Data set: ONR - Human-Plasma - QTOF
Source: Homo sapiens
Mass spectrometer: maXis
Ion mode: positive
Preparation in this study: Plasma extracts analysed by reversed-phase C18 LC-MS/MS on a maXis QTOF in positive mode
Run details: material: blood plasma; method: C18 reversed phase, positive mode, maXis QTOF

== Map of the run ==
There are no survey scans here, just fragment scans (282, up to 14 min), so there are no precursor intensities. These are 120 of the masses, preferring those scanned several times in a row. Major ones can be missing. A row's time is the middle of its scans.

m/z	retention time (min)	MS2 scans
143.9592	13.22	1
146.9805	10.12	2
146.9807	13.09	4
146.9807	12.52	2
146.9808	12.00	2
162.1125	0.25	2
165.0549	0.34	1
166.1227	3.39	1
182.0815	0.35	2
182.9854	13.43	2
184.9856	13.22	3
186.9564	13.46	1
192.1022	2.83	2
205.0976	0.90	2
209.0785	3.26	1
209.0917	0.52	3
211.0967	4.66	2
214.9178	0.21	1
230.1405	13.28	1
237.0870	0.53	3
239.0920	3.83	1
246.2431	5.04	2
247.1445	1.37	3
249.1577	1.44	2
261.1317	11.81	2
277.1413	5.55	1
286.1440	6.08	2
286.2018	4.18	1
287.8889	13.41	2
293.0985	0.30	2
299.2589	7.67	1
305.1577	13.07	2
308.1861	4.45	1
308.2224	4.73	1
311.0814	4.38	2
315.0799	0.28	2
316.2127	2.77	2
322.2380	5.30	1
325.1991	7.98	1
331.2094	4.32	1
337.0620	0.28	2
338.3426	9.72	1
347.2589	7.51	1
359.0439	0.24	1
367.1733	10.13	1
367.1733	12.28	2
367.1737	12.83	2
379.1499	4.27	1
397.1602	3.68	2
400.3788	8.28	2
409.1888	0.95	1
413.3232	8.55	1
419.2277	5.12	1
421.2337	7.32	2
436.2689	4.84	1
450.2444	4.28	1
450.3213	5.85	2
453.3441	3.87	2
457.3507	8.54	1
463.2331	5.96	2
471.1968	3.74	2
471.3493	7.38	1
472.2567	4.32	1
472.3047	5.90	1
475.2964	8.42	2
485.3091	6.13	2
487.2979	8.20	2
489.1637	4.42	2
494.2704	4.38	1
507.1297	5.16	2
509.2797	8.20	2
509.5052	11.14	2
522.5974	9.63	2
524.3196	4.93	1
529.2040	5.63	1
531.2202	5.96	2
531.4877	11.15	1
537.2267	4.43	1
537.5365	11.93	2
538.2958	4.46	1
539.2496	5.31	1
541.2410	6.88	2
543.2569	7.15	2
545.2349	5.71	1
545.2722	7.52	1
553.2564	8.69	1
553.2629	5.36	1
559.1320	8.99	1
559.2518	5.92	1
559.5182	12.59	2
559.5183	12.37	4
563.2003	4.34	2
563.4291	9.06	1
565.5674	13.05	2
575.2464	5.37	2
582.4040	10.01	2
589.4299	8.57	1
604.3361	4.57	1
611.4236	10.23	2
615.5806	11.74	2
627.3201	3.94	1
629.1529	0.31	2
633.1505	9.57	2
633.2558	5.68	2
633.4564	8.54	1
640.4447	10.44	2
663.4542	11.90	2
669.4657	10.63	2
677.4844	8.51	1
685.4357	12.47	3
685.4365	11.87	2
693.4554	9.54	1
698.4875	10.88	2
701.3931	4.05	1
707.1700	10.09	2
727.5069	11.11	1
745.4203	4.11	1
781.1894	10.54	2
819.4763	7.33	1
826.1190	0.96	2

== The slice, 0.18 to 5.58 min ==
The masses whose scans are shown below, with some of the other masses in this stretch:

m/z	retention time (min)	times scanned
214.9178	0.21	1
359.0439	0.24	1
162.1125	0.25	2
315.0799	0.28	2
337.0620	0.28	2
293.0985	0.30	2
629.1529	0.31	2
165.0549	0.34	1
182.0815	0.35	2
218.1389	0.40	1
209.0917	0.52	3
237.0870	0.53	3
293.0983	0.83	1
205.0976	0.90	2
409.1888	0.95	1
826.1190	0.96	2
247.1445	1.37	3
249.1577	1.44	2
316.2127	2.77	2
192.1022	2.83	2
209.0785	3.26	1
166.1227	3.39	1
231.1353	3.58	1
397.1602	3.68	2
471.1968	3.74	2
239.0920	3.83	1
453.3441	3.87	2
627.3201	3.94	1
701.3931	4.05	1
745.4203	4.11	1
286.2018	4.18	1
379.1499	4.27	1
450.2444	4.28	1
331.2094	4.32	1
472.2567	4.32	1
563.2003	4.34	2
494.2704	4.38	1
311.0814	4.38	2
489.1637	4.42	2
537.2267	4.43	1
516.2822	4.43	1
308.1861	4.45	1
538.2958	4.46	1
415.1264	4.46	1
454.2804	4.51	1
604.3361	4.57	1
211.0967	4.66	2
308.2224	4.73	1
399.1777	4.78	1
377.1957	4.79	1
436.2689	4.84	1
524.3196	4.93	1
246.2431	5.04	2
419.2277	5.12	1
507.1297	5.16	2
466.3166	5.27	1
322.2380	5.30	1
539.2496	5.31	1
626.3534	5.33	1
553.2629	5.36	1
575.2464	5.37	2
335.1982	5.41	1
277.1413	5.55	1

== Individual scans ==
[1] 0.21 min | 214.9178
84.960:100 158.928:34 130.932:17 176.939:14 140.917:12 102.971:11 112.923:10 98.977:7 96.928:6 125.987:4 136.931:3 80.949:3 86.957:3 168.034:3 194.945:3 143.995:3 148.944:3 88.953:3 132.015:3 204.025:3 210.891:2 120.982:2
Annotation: Likely inorganic or metal-containing ion. Confidence 0.80.

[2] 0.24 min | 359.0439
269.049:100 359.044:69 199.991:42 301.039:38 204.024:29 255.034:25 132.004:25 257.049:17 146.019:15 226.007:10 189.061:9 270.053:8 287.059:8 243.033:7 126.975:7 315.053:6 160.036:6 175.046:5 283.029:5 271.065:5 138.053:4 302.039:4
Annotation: Tentative formulas, best first: C9H12N4NaO10+, score 0.09.

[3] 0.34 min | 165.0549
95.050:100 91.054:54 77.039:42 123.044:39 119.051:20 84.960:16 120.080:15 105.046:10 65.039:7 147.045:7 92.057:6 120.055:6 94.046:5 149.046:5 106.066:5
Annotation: Mass differences fit C2H2O to 123.044, C2H2O3 to 91.054. Tentative formulas, best first: C9H9O3+, score 0.97. Under C9H9O3+: peaks explained: 123.044 C7H7O2+, 95.050 C6H7O+, 91.054 C7H7+, 77.039 C6H5+, 65.039 C5H5+. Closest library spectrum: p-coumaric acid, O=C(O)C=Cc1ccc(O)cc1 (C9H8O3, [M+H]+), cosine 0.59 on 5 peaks; too weak to name it.

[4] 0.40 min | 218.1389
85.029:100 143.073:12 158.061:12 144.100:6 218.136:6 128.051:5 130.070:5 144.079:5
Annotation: Ion formula C10H20NO4+; adduct and structure open. Confidence 1.00.
Fragment ions:
- 85.029 = C4H5O2+

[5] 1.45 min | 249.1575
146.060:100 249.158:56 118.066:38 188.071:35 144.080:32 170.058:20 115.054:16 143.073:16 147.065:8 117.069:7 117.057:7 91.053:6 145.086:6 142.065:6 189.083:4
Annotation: Ion formula C12H22N2NaO2+; adduct and structure open. Another ion of the same compound would help confirm this. Some main peaks are unassigned, so the spectrum may be mixed.

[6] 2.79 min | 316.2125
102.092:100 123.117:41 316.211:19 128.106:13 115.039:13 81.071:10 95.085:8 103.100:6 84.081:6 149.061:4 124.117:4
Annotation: Ion C16H30NO5+, likely [M+H]+ of C16H29NO5; structure open. Confidence 0.90. Likely class: Fatty Acyls.
Possible structures for C16H29NO5 [M+H]+ (probability):
- COC(=O)CCC(=O)OCCN1C(C)(C)CC(O)CC1(C)C, p=11%
- CC1(C)CC(OC(=O)CCCC(=O)O)CC(C)(C)N1CCO (in silico), p=3%
- COC(=O)CCC(=O)OC1CC(C)(C)N(CCO)C(C)(C)C1 (in silico), p=3%
- none of these, p=83%
Fragment ions:
- 84.081 = C5H10N+
- 102.092 = C5H12NO+
- 115.039 = C5H7O3+
- 123.117 = C9H15+
- 316.211 = C16H30NO5+ (precursor)

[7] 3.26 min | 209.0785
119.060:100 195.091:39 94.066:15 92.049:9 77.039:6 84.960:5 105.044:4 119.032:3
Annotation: Small ions: 119.060 C7H7N2+.

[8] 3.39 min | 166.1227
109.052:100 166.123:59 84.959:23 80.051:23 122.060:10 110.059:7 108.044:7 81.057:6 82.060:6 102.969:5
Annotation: Ion formula C10H16NO+; adduct and structure open. Confidence 1.00.
Fragment ions:
- 108.044 = C6H6NO+
- 109.052 = C6H7NO+•
- 110.059 = C6H8NO+
- 122.060 = C7H8NO+
- 166.123 = C10H16NO+ (precursor)

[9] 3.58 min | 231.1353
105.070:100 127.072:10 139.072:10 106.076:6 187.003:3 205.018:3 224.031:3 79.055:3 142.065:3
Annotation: [M+H]+ of C11H14N6; best candidate, uncertain: 2-N-[(2-methylphenyl)methyl]-1,3,5-triazine-2,4,6-triamine, Cc1ccccc1CNc1nc(N)nc(N)n1. Confidence 0.50. Likely class: Benzene and substituted derivatives.
Possible structures for C11H14N6 [M+H]+ (probability):
- 2-N-[(2-methylphenyl)methyl]-1,3,5-triazine-2,4,6-triamine, Cc1ccccc1CNc1nc(N)nc(N)n1, p=50%
- 2-N-[(4-methylphenyl)methyl]-1,3,5-triazine-2,4,6-triamine, Cc1ccc(CNc2nc(N)nc(N)n2)cc1, p=4%
- none of these, p=46%

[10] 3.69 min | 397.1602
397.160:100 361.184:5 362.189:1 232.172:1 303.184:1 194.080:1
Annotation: Mass differences fit HCl to 361.184, C8H13NO5 to 194.080.

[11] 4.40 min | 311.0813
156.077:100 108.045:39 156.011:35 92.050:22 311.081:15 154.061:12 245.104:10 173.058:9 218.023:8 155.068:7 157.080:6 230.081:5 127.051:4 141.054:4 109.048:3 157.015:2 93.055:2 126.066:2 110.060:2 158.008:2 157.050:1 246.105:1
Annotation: [M+H]+ of C12H14N4O4S, probably Sulfadimethoxine, COc1cc(NS(=O)(=O)c2ccc(N)cc2)nc(OC)n1. Confidence 0.79. Likely class: Benzene and substituted derivatives.
Possible structures for C12H14N4O4S [M+H]+ (probability):
- Sulfadimethoxine, COc1cc(NS(=O)(=O)c2ccc(N)cc2)nc(OC)n1, p=79%
- sulphamoprine, COc1cc(OC)nc(NS(=O)(=O)c2ccc(N)cc2)n1, p=9%
- Sulfadoxine, COc1ncnc(NS(=O)(=O)c2ccc(N)cc2)c1OC, p=5%
- none of these, p=7%
Fragment ions:
- 92.050 = C6H6N+ (*c1ccc(N)cc1)
- 108.045 = C6H6NO+
- 127.051 = C5H7N2O2+
- 154.061 = C6H8N3O2+ (*Nc1cc(OC)nc(OC)n1)
- 156.011 = C6H6NO2S+ (*S(=O)(=O)c1ccc(N)cc1)
- 156.077 = C6H10N3O2+ (*Nc1cc(OC)nc(OC)n1)
- 218.023 = C6H8N3O4S+ (*S(=O)(=O)Nc1cc(OC)nc(OC)n1)
- 245.104 = C12H13N4O2+
- 311.081 = C12H15N4O4S+ (precursor)

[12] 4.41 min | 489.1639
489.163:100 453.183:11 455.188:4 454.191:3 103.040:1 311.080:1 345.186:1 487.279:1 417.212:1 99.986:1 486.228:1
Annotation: Best ion formula, uncertain: C24H31ClNaO7+. This scan alone may not settle the call.

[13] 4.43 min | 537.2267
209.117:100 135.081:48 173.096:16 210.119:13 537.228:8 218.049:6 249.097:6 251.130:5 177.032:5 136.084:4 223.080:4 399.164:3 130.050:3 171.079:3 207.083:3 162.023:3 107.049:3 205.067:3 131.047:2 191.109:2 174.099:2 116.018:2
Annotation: Ion C26H37N2O8S+, likely [M+H]+ of C26H36N2O8S; structure open. Confidence 0.80.
Possible structures for C26H36N2O8S [M+H]+ (probability):
- CC(C)(c1ccc(OCC(O)CO)cc1)c1ccc(OCC(O)CSCC(N)C(=O)NCC(=O)O)cc1 (in silico), p=16%
- none of these, p=84%
Fragment ions:
- 135.081 = C9H11O+
- 173.096 = C12H13O+
- 177.032 = C5H9N2O3S+
- 209.117 = C12H17O3+
- 218.049 = C8H12NO4S+
- 249.097 = C10H17O7+
- 537.228 = C26H37N2O8S+ (precursor)

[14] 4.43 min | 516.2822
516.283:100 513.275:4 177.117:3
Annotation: Best ion formula, uncertain: C22H46NO10S+. This scan alone may not settle the call.

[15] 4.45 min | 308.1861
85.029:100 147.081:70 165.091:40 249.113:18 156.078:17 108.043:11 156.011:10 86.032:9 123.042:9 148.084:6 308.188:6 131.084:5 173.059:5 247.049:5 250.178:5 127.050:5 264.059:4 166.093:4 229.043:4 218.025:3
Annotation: Best ion formula, uncertain: C17H26NO4+. The call may need more than this one scan. Confidence 0.78.
Fragment ions:
- 85.029 = C4H5O2+
- 147.081 = C10H11O+
- 165.091 = C10H13O2+
- 249.113 = C14H17O4+
- 308.188 = C17H26NO4+ (precursor)

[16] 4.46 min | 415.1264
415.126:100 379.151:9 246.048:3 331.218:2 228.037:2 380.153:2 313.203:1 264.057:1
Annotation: Best ion formula, uncertain: C25H25ClNaS+. This scan alone may not settle the call. Confidence 0.88.
Fragment ions:
- 246.048 = C15H11NaS+•
- 379.151 = C25H24NaS+
- 415.126 = C25H25ClNaS+ (precursor)

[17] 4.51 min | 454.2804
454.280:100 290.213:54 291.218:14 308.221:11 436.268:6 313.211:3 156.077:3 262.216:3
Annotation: Ion C24H40NO7+, likely [M+H]+ of C24H39NO7; structure open. Confidence 0.87.
Fragment ions:
- 290.213 = C18H28NO2+
- 454.280 = C24H40NO7+ (precursor)

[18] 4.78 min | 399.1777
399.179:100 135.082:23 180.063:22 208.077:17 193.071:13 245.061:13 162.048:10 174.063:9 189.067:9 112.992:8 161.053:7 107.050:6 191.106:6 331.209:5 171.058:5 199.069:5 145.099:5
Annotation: Ion formula C21H28NaO6+; adduct and structure open.

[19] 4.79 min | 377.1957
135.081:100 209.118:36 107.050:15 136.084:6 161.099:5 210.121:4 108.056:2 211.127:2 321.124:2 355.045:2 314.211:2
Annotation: [M+H]+ of C21H28O6, probably Bisphenol A bis(2,3-dihydroxypropyl) ether, CC(C)(c1ccc(OCC(O)CO)cc1)c1ccc(OCC(O)CO)cc1. Confidence 0.85. Likely class: Benzene and substituted derivatives.
Possible structures for C21H28O6 [M+H]+ (probability):
- Bisphenol A bis(2,3-dihydroxypropyl) ether, CC(C)(c1ccc(OCC(O)CO)cc1)c1ccc(OCC(O)CO)cc1, p=85%
- none of these, p=15%
Fragment ions:
- 107.050 = C7H7O+
- 135.081 = C9H11O+
- 209.118 = C12H17O3+ (*C(C)(C)c1ccc(OCC(O)CO)cc1)

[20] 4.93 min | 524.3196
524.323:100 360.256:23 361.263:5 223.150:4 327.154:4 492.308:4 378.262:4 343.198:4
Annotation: Best formula C30H39F2N5O as [M+H]+; not identified further.
Fragment ions:
- 223.150 = C14H20FO+
- 327.154 = C19H19F2N3+•
- 343.198 = C21H25F2N2+
- 360.256 = C20H31FN5+
- 378.262 = C23H34F2NO+
- 524.323 = C30H40F2N5O+ (precursor)

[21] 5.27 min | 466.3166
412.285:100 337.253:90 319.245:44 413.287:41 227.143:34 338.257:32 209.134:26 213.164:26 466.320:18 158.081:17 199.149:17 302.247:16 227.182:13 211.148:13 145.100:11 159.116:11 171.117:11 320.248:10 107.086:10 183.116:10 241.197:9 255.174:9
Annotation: [M+H]+ of C26H43NO6, probably glycocholic acid, CC(CCC(=O)NCC(=O)O)C1CCC2C3C(O)CC4CC(O)CCC4(C)C3CC(O)C12C. Confidence 0.88. Likely class: Steroids and steroid derivatives.
Possible structures for C26H43NO6 [M+H]+ (probability):
- glycocholic acid, CC(CCC(=O)NCC(=O)O)C1CCC2C3C(O)CC4CC(O)CCC4(C)C3CC(O)C12C, p=88%
- none of these, p=12%
Fragment ions:
- 107.086 = C8H11+
- 158.081 = C7H12NO3+ (*C(C)CCC(=O)NCC(=O)O)
- 171.117 = C13H15+
- 199.149 = C15H19+
- 209.134 = C16H17+
- 211.148 = C16H19+
- 213.164 = C16H21+
- 227.143 = C16H19O+
- 337.253 = C24H33O+
- 412.285 = C26H38NO3+
- 466.320 = C26H44NO6+ (precursor)

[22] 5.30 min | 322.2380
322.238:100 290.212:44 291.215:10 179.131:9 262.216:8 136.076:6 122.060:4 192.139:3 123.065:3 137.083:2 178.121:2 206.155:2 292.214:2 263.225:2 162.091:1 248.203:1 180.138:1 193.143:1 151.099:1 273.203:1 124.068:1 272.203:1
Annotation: Tentatively methyl 12-(5-hydroxy-6-methyl-2-pyridinyl)dodecanoate, COC(=O)CCCCCCCCCCCc1ccc(O)c(C)n1 or a related isomer (C19H31NO3, [M+H]+). Confidence 0.50.
Possible structures for C19H31NO3 [M+H]+ (probability):
- methyl 12-(5-hydroxy-6-methyl-2-pyridinyl)dodecanoate, COC(=O)CCCCCCCCCCCc1ccc(O)c(C)n1, p=27%
- none of these, p=73%
Fragment ions:
- 122.060 = C7H8NO+
- 136.076 = C8H10NO+
- 179.131 = C11H17NO+•
- 192.139 = C12H18NO+
- 206.155 = C13H20NO+
- 262.216 = C17H28NO+
- 290.212 = C18H28NO2+
- 322.238 = C19H32NO3+ (precursor)

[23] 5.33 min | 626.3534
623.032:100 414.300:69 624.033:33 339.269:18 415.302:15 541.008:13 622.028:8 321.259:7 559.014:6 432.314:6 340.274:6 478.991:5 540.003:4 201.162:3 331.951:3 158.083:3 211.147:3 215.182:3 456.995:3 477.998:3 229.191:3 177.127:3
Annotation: Ion C32H52NO11+, likely [M+H]+ of C32H51NO11; structure open. Some main peaks are unassigned, so the spectrum may be mixed.

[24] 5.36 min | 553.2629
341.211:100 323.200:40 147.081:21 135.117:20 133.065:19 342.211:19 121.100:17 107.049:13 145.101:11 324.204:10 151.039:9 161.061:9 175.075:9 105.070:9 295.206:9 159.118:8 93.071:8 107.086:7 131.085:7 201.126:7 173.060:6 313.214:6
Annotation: Best ion formula, uncertain: C28H41O11+. Another ion of the same compound would help confirm this. Confidence 0.72.
Fragment ions:
- 105.070 = C8H9+
- 107.049 = C7H7O+
- 107.086 = C8H11+
- 131.085 = C10H11+
- 133.065 = C9H9O+
- 135.117 = C10H15+
- 145.101 = C11H13+
- 147.081 = C10H11O+
- 151.039 = C8H7O3+
- 159.118 = C12H15+
- 161.061 = C10H9O2+
- 173.060 = C11H9O2+
- 175.075 = C11H11O2+
- 295.206 = C21H27O+
- 323.200 = C22H27O2+
- 341.211 = C22H29O3+

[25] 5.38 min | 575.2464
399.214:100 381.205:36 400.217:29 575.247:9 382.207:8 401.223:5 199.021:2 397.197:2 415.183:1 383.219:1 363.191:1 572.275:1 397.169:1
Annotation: Ion C28H40NaO11+, likely [M+Na]+ of C28H40O11; structure open. Confidence 0.77.
Fragment ions:
- 399.214 = C22H32NaO5+
- 575.247 = C28H40NaO11+ (precursor)

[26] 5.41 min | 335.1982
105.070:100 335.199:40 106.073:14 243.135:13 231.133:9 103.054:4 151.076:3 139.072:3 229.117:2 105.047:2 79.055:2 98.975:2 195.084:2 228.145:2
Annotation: Ion C19H23N6+, likely [M+H]+ of C19H22N6; structure open. This scan alone may not settle the call. Confidence 0.84.
Fragment ions:
- 103.054 = C8H7+
- 105.070 = C8H9+
- 243.135 = C12H15N6+
- 335.199 = C19H23N6+ (precursor)

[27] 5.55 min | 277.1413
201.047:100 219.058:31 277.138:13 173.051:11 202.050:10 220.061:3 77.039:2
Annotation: Ion formula C14H22NaO4+; adduct and structure open. Another ion of the same compound would help confirm this. Some main peaks are unassigned, so the spectrum may be mixed.

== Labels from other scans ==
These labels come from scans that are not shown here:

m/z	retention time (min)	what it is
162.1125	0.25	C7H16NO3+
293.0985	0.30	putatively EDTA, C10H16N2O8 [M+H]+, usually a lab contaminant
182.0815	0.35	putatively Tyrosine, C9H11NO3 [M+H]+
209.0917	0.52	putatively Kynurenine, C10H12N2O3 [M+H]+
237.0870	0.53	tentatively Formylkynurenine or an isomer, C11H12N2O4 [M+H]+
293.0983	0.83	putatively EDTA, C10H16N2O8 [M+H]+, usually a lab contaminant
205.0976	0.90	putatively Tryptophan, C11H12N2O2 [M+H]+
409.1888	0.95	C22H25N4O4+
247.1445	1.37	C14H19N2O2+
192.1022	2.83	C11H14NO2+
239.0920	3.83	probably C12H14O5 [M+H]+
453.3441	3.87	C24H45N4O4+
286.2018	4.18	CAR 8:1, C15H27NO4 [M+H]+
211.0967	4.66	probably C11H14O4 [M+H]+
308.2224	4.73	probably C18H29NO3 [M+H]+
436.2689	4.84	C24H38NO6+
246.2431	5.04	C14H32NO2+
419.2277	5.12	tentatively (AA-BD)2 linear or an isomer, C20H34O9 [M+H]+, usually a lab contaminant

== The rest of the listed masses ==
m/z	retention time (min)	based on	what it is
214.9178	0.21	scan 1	probably an inorganic or metal-containing ion
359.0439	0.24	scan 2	unlabelled
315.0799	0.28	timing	probably [M+Na]+ of the molecule that gives 293.0985 (putatively EDTA), usually a lab contaminant
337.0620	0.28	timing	probably [M+2Na-H]+ of the molecule that gives 293.0985 (putatively EDTA), usually a lab contaminant
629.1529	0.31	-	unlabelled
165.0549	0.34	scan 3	unlabelled
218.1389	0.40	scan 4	C10H20NO4+
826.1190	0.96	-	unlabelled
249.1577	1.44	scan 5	probably C12H22N2NaO2+ (the spectrum may be mixed)
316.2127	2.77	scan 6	probably C16H29NO5 [M+H]+
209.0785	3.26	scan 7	unlabelled
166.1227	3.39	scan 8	C10H16NO+
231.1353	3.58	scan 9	tentatively 2-N-[(2-methylphenyl)methyl]-1,3,5-triazine-2,4,6-triamine, C11H14N6 [M+H]+
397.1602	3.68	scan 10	unlabelled
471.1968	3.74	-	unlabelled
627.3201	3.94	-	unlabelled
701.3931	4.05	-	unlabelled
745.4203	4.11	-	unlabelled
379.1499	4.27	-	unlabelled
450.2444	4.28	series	probably an ethoxylated polymer, one of a series with steps of C2H4O
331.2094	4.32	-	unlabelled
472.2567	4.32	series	probably an ethoxylated polymer, one of a series with steps of C2H4O
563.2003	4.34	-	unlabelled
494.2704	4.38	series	probably an ethoxylated polymer, one of a series with steps of C2H4O
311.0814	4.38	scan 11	likely Sulfadimethoxine, C12H14N4O4S [M+H]+, often an added standard
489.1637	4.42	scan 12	tentatively C24H31ClNaO7+
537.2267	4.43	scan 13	probably C26H36N2O8S [M+H]+
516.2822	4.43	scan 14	tentatively C22H46NO10S+, in a PEG-type series, so probably a contaminant
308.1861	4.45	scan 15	tentatively C17H26NO4+
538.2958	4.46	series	probably an ethoxylated polymer, one of a series with steps of C2H4O
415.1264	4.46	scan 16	tentatively C25H25ClNaS+
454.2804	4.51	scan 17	probably C24H39NO7 [M+H]+
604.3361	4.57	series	probably an ethoxylated polymer, one of a series with steps of C2H4O
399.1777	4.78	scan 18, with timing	probably [M+Na]+ of the molecule that gives 377.1957 (likely Bisphenol A bis(2,3-dihydroxypropyl) ether), usually a lab contaminant
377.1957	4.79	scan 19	likely Bisphenol A bis(2,3-dihydroxypropyl) ether, C21H28O6 [M+H]+, usually a lab contaminant
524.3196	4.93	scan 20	probably C30H39F2N5O [M+H]+
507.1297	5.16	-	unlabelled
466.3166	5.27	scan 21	likely glycocholic acid, C26H43NO6 [M+H]+
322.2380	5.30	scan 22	tentatively methyl 12-(5-hydroxy-6-methyl-2-pyridinyl)dodecanoate or an isomer, C19H31NO3 [M+H]+
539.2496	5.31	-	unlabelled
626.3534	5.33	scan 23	probably C32H51NO11 [M+H]+ (the spectrum may be mixed)
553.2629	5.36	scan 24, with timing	probably [M+H]+ of the molecule that gives 575.2464 (C28H40O11)
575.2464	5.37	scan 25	probably C28H40O11 [M+Na]+
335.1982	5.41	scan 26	probably C19H22N6 [M+H]+
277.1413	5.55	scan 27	probably C14H22NaO4+ (the spectrum may be mixed)

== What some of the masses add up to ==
- At 0.30 min, 3 masses probably come from one molecule, putatively EDTA (C10H16N2O8), usually a lab contaminant: 293.0985 [M+H]+, 315.0799 [M+Na]+ and 337.0620 [M+2Na-H]+.
- At 4.79 min, 2 masses probably come from one molecule, likely Bisphenol A bis(2,3-dihydroxypropyl) ether (C21H28O6), usually a lab contaminant: 377.1957 [M+H]+ and 399.1777 [M+Na]+.
- At 5.37 min, 2 masses probably come from one molecule, C28H40O11: 575.2464 [M+Na]+ and 553.2629 [M+H]+.